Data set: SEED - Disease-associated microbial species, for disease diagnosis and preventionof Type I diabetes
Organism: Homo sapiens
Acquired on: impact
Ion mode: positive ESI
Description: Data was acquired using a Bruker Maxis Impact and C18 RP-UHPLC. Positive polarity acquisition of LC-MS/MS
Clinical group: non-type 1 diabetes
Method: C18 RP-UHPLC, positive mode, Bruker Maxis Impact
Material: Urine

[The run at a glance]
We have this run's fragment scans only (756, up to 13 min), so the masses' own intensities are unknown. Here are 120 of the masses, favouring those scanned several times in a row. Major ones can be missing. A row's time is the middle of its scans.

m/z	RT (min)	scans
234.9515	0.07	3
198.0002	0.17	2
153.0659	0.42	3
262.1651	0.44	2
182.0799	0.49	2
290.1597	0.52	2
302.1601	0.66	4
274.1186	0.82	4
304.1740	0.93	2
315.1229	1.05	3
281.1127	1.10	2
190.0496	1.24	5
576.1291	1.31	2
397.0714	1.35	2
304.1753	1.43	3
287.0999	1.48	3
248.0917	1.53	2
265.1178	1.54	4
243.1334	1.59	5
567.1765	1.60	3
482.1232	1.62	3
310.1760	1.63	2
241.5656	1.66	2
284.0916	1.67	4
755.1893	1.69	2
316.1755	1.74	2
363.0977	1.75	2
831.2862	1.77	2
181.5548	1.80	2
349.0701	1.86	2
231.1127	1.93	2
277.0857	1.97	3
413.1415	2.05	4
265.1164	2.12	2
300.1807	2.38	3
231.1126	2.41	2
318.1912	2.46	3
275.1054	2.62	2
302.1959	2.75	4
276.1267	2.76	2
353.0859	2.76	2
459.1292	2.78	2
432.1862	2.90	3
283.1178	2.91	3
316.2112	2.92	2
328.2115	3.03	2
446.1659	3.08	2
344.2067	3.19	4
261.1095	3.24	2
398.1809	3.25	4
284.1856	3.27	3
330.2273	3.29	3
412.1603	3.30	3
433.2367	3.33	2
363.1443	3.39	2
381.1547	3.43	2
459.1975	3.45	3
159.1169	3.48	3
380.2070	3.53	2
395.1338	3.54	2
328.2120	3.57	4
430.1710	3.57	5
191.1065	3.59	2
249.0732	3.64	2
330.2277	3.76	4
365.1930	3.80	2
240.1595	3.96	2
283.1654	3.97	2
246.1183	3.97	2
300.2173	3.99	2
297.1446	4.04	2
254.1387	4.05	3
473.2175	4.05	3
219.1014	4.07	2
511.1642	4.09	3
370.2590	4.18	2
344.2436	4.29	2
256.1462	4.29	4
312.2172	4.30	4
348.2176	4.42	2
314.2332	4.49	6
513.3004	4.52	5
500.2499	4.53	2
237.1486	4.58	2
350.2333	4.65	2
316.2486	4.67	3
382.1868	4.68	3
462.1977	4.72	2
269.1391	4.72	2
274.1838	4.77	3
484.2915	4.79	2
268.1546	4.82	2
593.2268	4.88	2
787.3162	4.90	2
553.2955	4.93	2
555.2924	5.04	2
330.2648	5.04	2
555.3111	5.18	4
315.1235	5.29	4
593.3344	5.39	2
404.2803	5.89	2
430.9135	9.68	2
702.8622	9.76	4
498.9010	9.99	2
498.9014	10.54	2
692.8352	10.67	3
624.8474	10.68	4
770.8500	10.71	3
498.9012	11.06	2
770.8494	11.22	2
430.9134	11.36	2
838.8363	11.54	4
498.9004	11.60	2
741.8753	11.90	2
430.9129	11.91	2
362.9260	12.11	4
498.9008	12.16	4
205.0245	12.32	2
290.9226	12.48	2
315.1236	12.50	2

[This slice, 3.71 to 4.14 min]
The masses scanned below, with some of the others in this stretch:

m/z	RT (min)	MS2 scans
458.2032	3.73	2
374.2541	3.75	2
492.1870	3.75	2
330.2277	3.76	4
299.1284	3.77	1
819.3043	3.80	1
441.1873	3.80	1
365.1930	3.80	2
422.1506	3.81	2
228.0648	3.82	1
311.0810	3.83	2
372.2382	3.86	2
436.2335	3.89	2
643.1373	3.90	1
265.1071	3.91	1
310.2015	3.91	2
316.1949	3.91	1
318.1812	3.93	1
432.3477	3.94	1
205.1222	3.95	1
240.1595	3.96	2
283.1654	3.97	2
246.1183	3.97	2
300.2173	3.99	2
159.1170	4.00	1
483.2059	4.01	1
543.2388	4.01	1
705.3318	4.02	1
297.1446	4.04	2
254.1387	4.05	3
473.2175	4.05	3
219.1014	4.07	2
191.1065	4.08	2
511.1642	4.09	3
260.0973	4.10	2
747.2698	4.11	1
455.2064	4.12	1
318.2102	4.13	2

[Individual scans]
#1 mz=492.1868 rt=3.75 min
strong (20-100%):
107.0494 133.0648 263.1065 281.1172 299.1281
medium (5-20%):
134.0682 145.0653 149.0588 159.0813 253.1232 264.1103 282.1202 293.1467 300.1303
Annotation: [M+NH4]+ of C24H26O10; a weak lead is Enterolactone 3''-glucuronide, O=C1OCC(Cc2cccc(OC3OC(C(=O)O)C(O)C(O)C3O)c2)C1Cc1cccc(O)c1 or something close to it. Likely class: Lignan glycosides.
Fragment ions:
- 107.0494: C7H7O+
- 133.0648: C9H9O+
- 145.0653: C10H9O+
- 159.0813: C11H11O+
- 253.1232: C17H17O2+
- 263.1065: C18H15O2+
- 281.1172: C18H17O3+
- 299.1281: C18H19O4+
Candidates for C24H26O10 [M+NH4]+, with the chance of each:
- 0.26 Enterolactone 3''-glucuronide, O=C1OCC(Cc2cccc(OC3OC(C(=O)O)C(O)C(O)C3O)c2)C1Cc1cccc(O)c1
- 0.24 Enterolactone 3'-glucuronide, O=C1OCC(Cc2cccc(O)c2)C1Cc1cccc(OC2OC(C(=O)O)C(O)C(O)C2O)c1
- 0.50 none of these

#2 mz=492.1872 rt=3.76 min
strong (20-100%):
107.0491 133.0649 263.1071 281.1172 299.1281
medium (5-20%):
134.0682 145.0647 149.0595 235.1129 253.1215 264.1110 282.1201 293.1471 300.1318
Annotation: [M+NH4]+ of C24H26O10; a weak lead is Enterolactone 3''-glucuronide, O=C1OCC(Cc2cccc(OC3OC(C(=O)O)C(O)C(O)C3O)c2)C1Cc1cccc(O)c1 or something close to it. Likely class: Lignan glycosides.
Fragment ions:
- 107.0491: C7H7O+
- 133.0649: C9H9O+
- 145.0647: C10H9O+
- 149.0595: C9H9O2+
- 235.1129: C17H15O+
- 253.1215: C17H17O2+
- 263.1071: C18H15O2+
- 281.1172: C18H17O3+
- 299.1281: C18H19O4+
Candidates for C24H26O10 [M+NH4]+, with the chance of each:
- 0.26 Enterolactone 3''-glucuronide, O=C1OCC(Cc2cccc(OC3OC(C(=O)O)C(O)C(O)C3O)c2)C1Cc1cccc(O)c1
- 0.24 Enterolactone 3'-glucuronide, O=C1OCC(Cc2cccc(O)c2)C1Cc1cccc(OC2OC(C(=O)O)C(O)C(O)C2O)c1
- 0.50 none of these

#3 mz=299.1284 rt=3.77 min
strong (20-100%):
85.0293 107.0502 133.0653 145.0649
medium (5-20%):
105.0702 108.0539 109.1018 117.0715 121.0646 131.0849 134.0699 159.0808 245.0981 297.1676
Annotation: [M+H]+ of C18H18O4; probably Enterolactone, O=C1OCC(Cc2cccc(O)c2)C1Cc1cccc(O)c1 or a near isomer.
Fragment ions:
- 85.0293: C4H5O2+
- 105.0702: C8H9+
- 107.0502: C7H7O+
- 109.1018: C8H13+
- 121.0646: C8H9O+
- 131.0849: C10H11+
- 133.0653: C9H9O+
- 145.0649: C10H9O+
- 159.0808: C11H11O+
Candidates for C18H18O4 [M+H]+, with the chance of each:
- 0.14 Enterolactone, O=C1OCC(Cc2cccc(O)c2)C1Cc1cccc(O)c1
- 0.86 none of these

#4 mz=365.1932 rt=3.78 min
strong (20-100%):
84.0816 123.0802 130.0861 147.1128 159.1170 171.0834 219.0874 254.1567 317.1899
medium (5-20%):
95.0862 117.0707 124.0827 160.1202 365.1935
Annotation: Ion C16H33N2O3S2+, likely [M+H]+ of C16H32N2O3S2; structure open.
Fragment ions:
- 84.0816: C5H10N+
- 95.0862: C7H11+
- 117.0707: C9H9+
- 123.0802: C8H11O+
- 130.0861: C6H12NO2+
- 147.1128: C6H15N2O2+
- 159.1170: C12H15+
- 171.0834: C9H15OS+
- 219.0874: C10H19OS2+
- 254.1567: C14H24NOS+
- 317.1899: C15H29N2O3S+
- 365.1935: C16H33N2O3S2+ (precursor)
Candidates for C16H32N2O3S2 [M+H]+, with the chance of each:
- 0.18 CSCCC(CCCCC(=O)NCCCCC(N)C(=O)O)SC (in silico)
- 0.82 none of these

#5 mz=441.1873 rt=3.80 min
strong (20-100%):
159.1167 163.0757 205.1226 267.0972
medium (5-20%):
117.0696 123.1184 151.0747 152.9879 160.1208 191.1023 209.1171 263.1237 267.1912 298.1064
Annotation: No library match. Tentative formulas, best first: C20H29N2O9+, score 0.16. Fragments with one fitting formula: 159.1167 C12H15+, 117.0696 C9H9+.

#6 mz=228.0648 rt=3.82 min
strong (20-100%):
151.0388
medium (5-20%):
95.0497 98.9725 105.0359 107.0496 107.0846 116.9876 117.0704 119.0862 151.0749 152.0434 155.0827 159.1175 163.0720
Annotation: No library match. Tentative formulas, best first: C13H10NO3+, score 0.49. Fragments with one fitting formula: 119.0862 C9H11+, 117.0704 C9H9+, 107.0496 C7H7O+, 95.0497 C6H7O+.

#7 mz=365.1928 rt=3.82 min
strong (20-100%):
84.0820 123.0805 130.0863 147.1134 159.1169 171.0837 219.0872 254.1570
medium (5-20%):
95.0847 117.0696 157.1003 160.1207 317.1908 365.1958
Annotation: Ion C16H33N2O3S2+, likely [M+H]+ of C16H32N2O3S2; structure open.
Fragment ions:
- 95.0847: C7H11+
- 117.0696: C9H9+
- 123.0805: C8H11O+
- 130.0863: C6H12NO2+
- 147.1134: C6H15N2O2+
- 157.1003: C12H13+
- 159.1169: C12H15+
- 171.0837: C9H15OS+
- 219.0872: C10H19OS2+
- 254.1570: C14H24NOS+
- 317.1908: C15H29N2O3S+
- 365.1958: C16H33N2O3S2+ (precursor)
Candidates for C16H32N2O3S2 [M+H]+, with the chance of each:
- 0.18 CSCCC(CCCCC(=O)NCCCCC(N)C(=O)O)SC (in silico)
- 0.82 none of these

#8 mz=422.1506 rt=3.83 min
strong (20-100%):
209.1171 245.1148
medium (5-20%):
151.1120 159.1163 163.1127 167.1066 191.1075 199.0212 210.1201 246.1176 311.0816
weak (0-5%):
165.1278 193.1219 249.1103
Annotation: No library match. No formula scored well. Fragments with one fitting formula: 163.1127 C11H15O+, 159.1163 C12H15+, 151.1120 C10H15O+.

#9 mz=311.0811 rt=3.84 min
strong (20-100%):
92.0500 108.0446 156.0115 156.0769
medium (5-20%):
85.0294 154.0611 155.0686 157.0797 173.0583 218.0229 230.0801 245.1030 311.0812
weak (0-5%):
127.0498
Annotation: [M+H]+ of C12H14N4O4S, probably Sulfadimethoxine, COc1cc(NS(=O)(=O)c2ccc(N)cc2)nc(OC)n1. Likely class: Benzene and substituted derivatives.
Fragment ions:
- 85.0294: C4H5O2+
- 92.0500: C6H6N+
- 108.0446: C6H6NO+
- 154.0611: C6H8N3O2+
- 156.0115: C6H6NO2S+
- 156.0769: C6H10N3O2+
- 218.0229: C6H8N3O4S+
- 245.1030: C12H13N4O2+
- 311.0812: C12H15N4O4S+ (precursor)
Candidates for C12H14N4O4S [M+H]+, with the chance of each:
- 0.79 Sulfadimethoxine, COc1cc(NS(=O)(=O)c2ccc(N)cc2)nc(OC)n1
- 0.09 sulphamoprine, COc1cc(OC)nc(NS(=O)(=O)c2ccc(N)cc2)n1
- 0.05 Sulfadoxine, COc1ncnc(NS(=O)(=O)c2ccc(N)cc2)c1OC
- 0.07 none of these

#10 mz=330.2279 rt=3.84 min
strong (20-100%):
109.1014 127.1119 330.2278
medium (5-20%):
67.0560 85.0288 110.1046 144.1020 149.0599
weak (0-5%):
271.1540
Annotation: Ion C17H32NO5+, likely [M+H]+ of C17H31NO5; structure open.
Fragment ions:
- 85.0288: C4H5O2+
- 109.1014: C8H13+
- 127.1119: C8H15O+
- 144.1020: C7H14NO2+
- 149.0599: C9H9O2+
- 271.1540: C14H23O5+
- 330.2278: C17H32NO5+ (precursor)

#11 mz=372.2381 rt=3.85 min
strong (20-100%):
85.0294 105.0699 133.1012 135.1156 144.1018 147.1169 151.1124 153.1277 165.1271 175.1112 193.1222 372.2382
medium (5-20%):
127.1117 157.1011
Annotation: Level 3: CAR 12:2;O2 | C19H33NO6 | [M+H]+.
Fragment ions:
- 85.0294: C4H5O2+
- 105.0699: C8H9+
- 127.1117: C8H15O+
- 133.1012: C10H13+
- 144.1018: C7H14NO2+
- 147.1169: C11H15+
- 151.1124: C10H15O+
- 153.1277: C10H17O+
- 157.1011: C12H13+
- 165.1271: C11H17O+
- 175.1112: C12H15O+
- 193.1222: C12H17O2+
- 372.2382: C19H34NO6+ (precursor)

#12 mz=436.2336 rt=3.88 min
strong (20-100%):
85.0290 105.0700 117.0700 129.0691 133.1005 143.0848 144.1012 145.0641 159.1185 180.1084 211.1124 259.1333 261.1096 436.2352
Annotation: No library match. No formula scored well. Fragments with one fitting formula: 143.0848 C11H11+, 133.1005 C10H13+, 129.0691 C10H9+, 117.0700 C9H9+, 105.0700 C8H9+, 85.0290 C4H5O2+.

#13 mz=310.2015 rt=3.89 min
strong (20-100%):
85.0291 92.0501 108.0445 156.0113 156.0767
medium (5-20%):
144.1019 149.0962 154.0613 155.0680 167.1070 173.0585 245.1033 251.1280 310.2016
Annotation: CAR 10:3, C17H27NO4, [M+H]+; acylcarnitine by its class-specific fragments.
Fragment ions:
- 85.0291: C4H5O2+
- 92.0501: C6H6N+
- 108.0445: C6H6NO+
- 144.1019: C7H14NO2+
- 149.0962: C10H13O+
- 167.1070: C10H15O2+
- 251.1280: C14H19O4+
- 310.2016: C17H28NO4+ (precursor)

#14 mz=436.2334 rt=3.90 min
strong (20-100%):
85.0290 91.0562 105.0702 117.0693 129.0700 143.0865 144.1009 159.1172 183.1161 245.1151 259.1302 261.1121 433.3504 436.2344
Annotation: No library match. No formula scored well. Fragments with one fitting formula: 159.1172 C12H15+, 143.0865 C11H11+, 129.0700 C10H9+, 117.0693 C9H9+, 105.0702 C8H9+, 85.0290 C4H5O2+.

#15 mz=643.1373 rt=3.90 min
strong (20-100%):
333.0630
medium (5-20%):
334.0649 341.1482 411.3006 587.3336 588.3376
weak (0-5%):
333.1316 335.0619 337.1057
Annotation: Comes out with scan 9, and the two masses fit one molecule, C12H14N4O4S, as [M+H]+ there and [2M+Na]+ here. The ion is then C24H28N8NaO8S2+.

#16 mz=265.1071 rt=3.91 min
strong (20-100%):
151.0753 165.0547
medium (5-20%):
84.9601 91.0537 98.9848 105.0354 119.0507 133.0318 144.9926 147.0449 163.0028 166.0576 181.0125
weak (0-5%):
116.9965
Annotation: The ion is C14H17O5+.
Fragment ions:
- 91.0537: C7H7+
- 147.0449: C9H7O2+
- 151.0753: C9H11O2+
- 165.0547: C9H9O3+
- 181.0125: C8H5O5+

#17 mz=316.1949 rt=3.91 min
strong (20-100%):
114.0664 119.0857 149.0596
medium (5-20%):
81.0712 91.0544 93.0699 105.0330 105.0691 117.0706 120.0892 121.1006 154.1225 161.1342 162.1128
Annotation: Best ion formula, uncertain: C16H30NO3S+. This scan alone may not settle the call.
Fragment ions:
- 91.0544: C7H7+
- 93.0699: C7H9+
- 105.0330: C7H5O+
- 105.0691: C8H9+
- 117.0706: C9H9+
- 119.0857: C9H11+
- 121.1006: C9H13+
- 149.0596: C9H9O2+
- 154.1225: C9H16NO+
- 162.1128: C7H16NO3+

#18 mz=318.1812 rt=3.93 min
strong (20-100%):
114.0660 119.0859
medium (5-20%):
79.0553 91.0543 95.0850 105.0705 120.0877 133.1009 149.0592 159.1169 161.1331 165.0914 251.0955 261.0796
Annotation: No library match. Tentative formulas, best first: C17H24N3O3+, score 0.65. If right, neutral C17H23N3O3, [M+H]+. Assuming C17H24N3O3+: fragments: 165.0914 C10H13O2+, 161.1331 C12H17+, 159.1169 C12H15+, 149.0592 C9H9O2+, 133.1009 C10H13+, 119.0859 C9H11+, 114.0660 C4H8N3O+, 105.0705 C8H9+, 95.0850 C7H11+, 91.0543 C7H7+.

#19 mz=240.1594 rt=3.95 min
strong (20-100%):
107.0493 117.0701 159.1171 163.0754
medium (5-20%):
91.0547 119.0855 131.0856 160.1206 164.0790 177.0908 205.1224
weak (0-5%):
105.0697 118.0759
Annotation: C13H18O3, [M+NH4]+: 2-Hydroxyibuprofen or an isomer (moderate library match). C(C)(C(=O)O)c1ccc(CC(C)(C)O)cc1. Class: Phenylpropanoic acids.
Fragment ions:
- 91.0547: C7H7+
- 107.0493: C7H7O+
- 117.0701: C9H9+
- 119.0855: C9H11+
- 131.0856: C10H11+
- 159.1171: C12H15+
- 163.0754: C10H11O2+
- 205.1224: C13H17O2+

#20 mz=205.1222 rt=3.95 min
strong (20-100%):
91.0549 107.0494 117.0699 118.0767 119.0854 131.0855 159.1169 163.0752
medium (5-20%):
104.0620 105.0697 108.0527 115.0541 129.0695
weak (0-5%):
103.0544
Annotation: Appears at about the same time as scan 19, and the two masses fit one molecule, C13H18O3, as [M+NH4]+ there and [M+H-H2O]+ here. That would make the ion C13H17O2+.
Fragment ions:
- 91.0549: C7H7+
- 103.0544: C8H7+
- 105.0697: C8H9+
- 107.0494: C7H7O+
- 115.0541: C9H7+
- 117.0699: C9H9+
- 119.0854: C9H11+
- 129.0695: C10H9+
- 131.0855: C10H11+
- 159.1169: C12H15+
- 163.0752: C10H11O2+

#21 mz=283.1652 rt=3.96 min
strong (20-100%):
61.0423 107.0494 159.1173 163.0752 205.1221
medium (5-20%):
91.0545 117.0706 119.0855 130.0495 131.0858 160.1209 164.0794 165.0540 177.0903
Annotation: Ion C14H23N2O4+, likely [M+NH4]+ of C14H19NO4; structure open.
Fragment ions:
- 91.0545: C7H7+
- 107.0494: C7H7O+
- 117.0706: C9H9+
- 119.0855: C9H11+
- 130.0495: C5H8NO3+
- 131.0858: C10H11+
- 159.1173: C12H15+
- 163.0752: C10H11O2+
- 165.0540: C9H9O3+
- 177.0903: C11H13O2+
- 205.1221: C13H17O2+

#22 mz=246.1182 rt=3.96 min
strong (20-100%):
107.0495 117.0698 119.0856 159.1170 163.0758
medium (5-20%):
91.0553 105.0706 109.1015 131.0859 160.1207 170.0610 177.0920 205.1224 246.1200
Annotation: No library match. No formula scored well.

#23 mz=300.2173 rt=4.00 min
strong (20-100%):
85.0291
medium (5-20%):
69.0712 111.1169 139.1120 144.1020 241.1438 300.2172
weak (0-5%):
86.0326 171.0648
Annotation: Level 3: CAR 9:1 | C16H29NO4 | [M+H]+.
Fragment ions:
- 85.0291: C4H5O2+
- 111.1169: C8H15+
- 139.1120: C9H15O+
- 144.1020: C7H14NO2+
- 171.0648: C8H11O4+
- 241.1438: C13H21O4+
- 300.2172: C16H30NO4+ (precursor)

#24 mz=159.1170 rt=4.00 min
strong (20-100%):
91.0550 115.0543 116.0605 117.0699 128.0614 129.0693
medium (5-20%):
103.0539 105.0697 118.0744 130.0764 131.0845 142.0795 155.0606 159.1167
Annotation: The ion is C12H15+. May be an in-source fragment.
Fragment ions:
- 91.0550: C7H7+
- 103.0539: C8H7+
- 105.0697: C8H9+
- 115.0543: C9H7+
- 117.0699: C9H9+
- 129.0693: C10H9+
- 159.1167: C12H15+ (precursor)

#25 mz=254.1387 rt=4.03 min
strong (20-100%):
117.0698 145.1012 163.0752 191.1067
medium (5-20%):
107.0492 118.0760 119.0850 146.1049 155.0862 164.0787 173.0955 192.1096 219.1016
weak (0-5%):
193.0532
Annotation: [M+NH4]+ of C13H16O4, probably Ibuprofen carboxy acid, CC(Cc1ccc(C(C)C(=O)O)cc1)C(=O)O. Likely class: Phenylpropanoic acids.
Fragment ions:
- 107.0492: C7H7O+
- 117.0698: C9H9+
- 119.0850: C9H11+
- 145.1012: C11H13+
- 155.0862: C12H11+
- 163.0752: C10H11O2+
- 173.0955: C12H13O+
- 191.1067: C12H15O2+
- 219.1016: C13H15O3+
Candidates for C13H16O4 [M+NH4]+, with the chance of each:
- 0.84 Ibuprofen carboxy acid, CC(Cc1ccc(C(C)C(=O)O)cc1)C(=O)O
- 0.04 2-[3-(1-carboxyethyl)-5-methylphenyl]propanoic acid, Cc1cc(C(C)C(=O)O)cc(C(C)C(=O)O)c1
- 0.12 none of these

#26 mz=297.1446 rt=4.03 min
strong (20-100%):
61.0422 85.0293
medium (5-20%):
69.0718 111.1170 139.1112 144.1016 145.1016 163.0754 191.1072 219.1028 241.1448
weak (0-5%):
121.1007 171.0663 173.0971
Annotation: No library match. No formula scored well. Fragments with one fitting formula: 145.1016 C11H13+, 111.1170 C8H15+, 85.0293 C4H5O2+.

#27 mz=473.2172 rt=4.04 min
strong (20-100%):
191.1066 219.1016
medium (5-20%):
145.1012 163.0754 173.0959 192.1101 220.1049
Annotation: The ion is C26H33O8+. Likely class: Phenylpropanoic acids.
Fragment ions:
- 145.1012: C11H13+
- 163.0754: C10H11O2+
- 173.0959: C12H13O+
- 191.1066: C12H15O2+
- 219.1016: C13H15O3+

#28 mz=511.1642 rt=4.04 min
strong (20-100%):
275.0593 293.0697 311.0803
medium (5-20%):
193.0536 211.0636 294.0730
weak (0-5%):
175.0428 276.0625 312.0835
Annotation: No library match. Tentative formulas, best first: C25H27N4O6S+, score 0.10.

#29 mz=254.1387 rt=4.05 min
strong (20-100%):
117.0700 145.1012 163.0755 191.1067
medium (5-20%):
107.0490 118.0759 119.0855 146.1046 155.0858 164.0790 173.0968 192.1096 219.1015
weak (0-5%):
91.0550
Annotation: [M+NH4]+ of C13H16O4, probably Ibuprofen carboxy acid, CC(Cc1ccc(C(C)C(=O)O)cc1)C(=O)O. Likely class: Phenylpropanoic acids.
Fragment ions:
- 107.0490: C7H7O+
- 117.0700: C9H9+
- 119.0855: C9H11+
- 145.1012: C11H13+
- 155.0858: C12H11+
- 163.0755: C10H11O2+
- 173.0968: C12H13O+
- 191.1067: C12H15O2+
- 219.1015: C13H15O3+
Candidates for C13H16O4 [M+NH4]+, with the chance of each:
- 0.84 Ibuprofen carboxy acid, CC(Cc1ccc(C(C)C(=O)O)cc1)C(=O)O
- 0.04 2-[3-(1-carboxyethyl)-5-methylphenyl]propanoic acid, Cc1cc(C(C)C(=O)O)cc(C(C)C(=O)O)c1
- 0.12 none of these

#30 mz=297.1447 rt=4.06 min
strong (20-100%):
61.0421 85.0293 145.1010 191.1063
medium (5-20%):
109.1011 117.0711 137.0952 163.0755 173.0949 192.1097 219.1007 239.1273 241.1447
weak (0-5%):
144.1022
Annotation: Best ion formula, uncertain: C14H21N2O5+. This spectrum alone may not be enough to confirm it.
Fragment ions:
- 85.0293: C4H5O2+
- 109.1011: C8H13+
- 137.0952: C9H13O+
- 144.1022: C7H14NO2+
- 145.1010: C11H13+
- 163.0755: C10H11O2+
- 191.1063: C12H15O2+
- 219.1007: C13H15O3+
- 239.1273: C13H19O4+
- 241.1447: C13H21O4+

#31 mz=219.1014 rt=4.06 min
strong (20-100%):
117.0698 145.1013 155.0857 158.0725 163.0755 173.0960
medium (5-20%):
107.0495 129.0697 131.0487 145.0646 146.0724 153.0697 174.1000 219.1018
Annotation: The ion is C13H15O3+.
Fragment ions:
- 107.0495: C7H7O+
- 117.0698: C9H9+
- 129.0697: C10H9+
- 131.0487: C9H7O+
- 145.0646: C10H9O+
- 145.1013: C11H13+
- 146.0724: C10H10O+•
- 153.0697: C12H9+
- 155.0857: C12H11+
- 158.0725: C11H10O+•
- 163.0755: C10H11O2+
- 173.0960: C12H13O+
- 219.1018: C13H15O3+ (precursor)

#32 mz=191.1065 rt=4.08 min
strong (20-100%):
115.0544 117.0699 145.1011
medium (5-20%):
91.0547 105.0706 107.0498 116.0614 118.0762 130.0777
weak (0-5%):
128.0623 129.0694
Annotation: The ion is C12H15O2+.
Fragment ions:
- 91.0547: C7H7+
- 105.0706: C8H9+
- 107.0498: C7H7O+
- 115.0544: C9H7+
- 117.0699: C9H9+
- 145.1011: C11H13+

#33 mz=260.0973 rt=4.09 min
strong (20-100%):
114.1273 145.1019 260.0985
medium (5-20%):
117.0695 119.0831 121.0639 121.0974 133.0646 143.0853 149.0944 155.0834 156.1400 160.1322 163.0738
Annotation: Best ion formula, uncertain: C13H16NaO4+. What was isolated is the M+1 isotope of that ion.

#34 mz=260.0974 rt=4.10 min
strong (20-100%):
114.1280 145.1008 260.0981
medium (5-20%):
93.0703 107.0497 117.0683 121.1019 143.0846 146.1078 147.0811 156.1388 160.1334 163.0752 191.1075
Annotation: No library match. No formula scored well. Fragments with one fitting formula: 156.1388 C9H18NO+, 121.1019 C9H13+, 114.1280 C7H16N+, 107.0497 C7H7O+, 93.0703 C7H9+.

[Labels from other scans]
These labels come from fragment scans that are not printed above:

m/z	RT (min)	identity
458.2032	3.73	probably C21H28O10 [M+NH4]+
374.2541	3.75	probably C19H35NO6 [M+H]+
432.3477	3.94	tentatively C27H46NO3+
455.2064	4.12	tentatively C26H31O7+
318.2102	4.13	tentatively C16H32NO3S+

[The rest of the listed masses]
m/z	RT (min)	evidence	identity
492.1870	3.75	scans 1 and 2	tentatively Enterolactone 3''-glucuronide or an isomer, C24H26O10 [M+NH4]+
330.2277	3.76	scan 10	probably C17H31NO5 [M+H]+
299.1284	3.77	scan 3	likely Enterolactone or an isomer, C18H18O4 [M+H]+
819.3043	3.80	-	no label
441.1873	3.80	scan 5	no label
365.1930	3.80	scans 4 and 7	probably C16H32N2O3S2 [M+H]+
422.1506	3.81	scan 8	no label
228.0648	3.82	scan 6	no label
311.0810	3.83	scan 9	likely Sulfadimethoxine, C12H14N4O4S [M+H]+, often an added standard
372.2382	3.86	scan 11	CAR 12:2;O2, C19H33NO6 [M+H]+
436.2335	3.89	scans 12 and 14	no label
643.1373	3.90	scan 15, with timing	probably [2M+Na]+ of the molecule that gives 311.0810 (likely Sulfadimethoxine), often an added standard
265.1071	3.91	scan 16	C14H17O5+
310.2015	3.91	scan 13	CAR 10:3, C17H27NO4 [M+H]+
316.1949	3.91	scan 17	tentatively C16H30NO3S+
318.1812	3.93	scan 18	no label
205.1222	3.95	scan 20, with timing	probably [M+H-H2O]+ of the molecule that gives 240.1595 (tentatively 2-Hydroxyibuprofen or an isomer)
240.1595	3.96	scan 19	tentatively 2-Hydroxyibuprofen or an isomer, C13H18O3 [M+NH4]+
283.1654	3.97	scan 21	probably C14H19NO4 [M+NH4]+
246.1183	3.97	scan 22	no label
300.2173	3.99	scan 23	CAR 9:1, C16H29NO4 [M+H]+
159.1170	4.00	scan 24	C12H15+
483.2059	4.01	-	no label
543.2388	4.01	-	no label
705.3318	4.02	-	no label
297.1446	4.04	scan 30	tentatively C14H21N2O5+
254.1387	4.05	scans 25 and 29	likely Ibuprofen carboxy acid, C13H16O4 [M+NH4]+
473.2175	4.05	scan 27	C26H33O8+
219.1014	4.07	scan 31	C13H15O3+
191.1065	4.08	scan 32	C12H15O2+
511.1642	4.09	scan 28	no label
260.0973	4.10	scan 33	perhaps an isotope peak of C13H16NaO4+
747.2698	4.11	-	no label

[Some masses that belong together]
- At 3.83 min, 2 masses probably come from one molecule, likely Sulfadimethoxine (C12H14N4O4S), often an added standard: 311.0810 [M+H]+ and 643.1373 [2M+Na]+.
- At 3.96 min, 2 masses probably come from one molecule, tentatively 2-Hydroxyibuprofen or an isomer (C13H18O3): 240.1595 [M+NH4]+ and 205.1222 [M+H-H2O]+.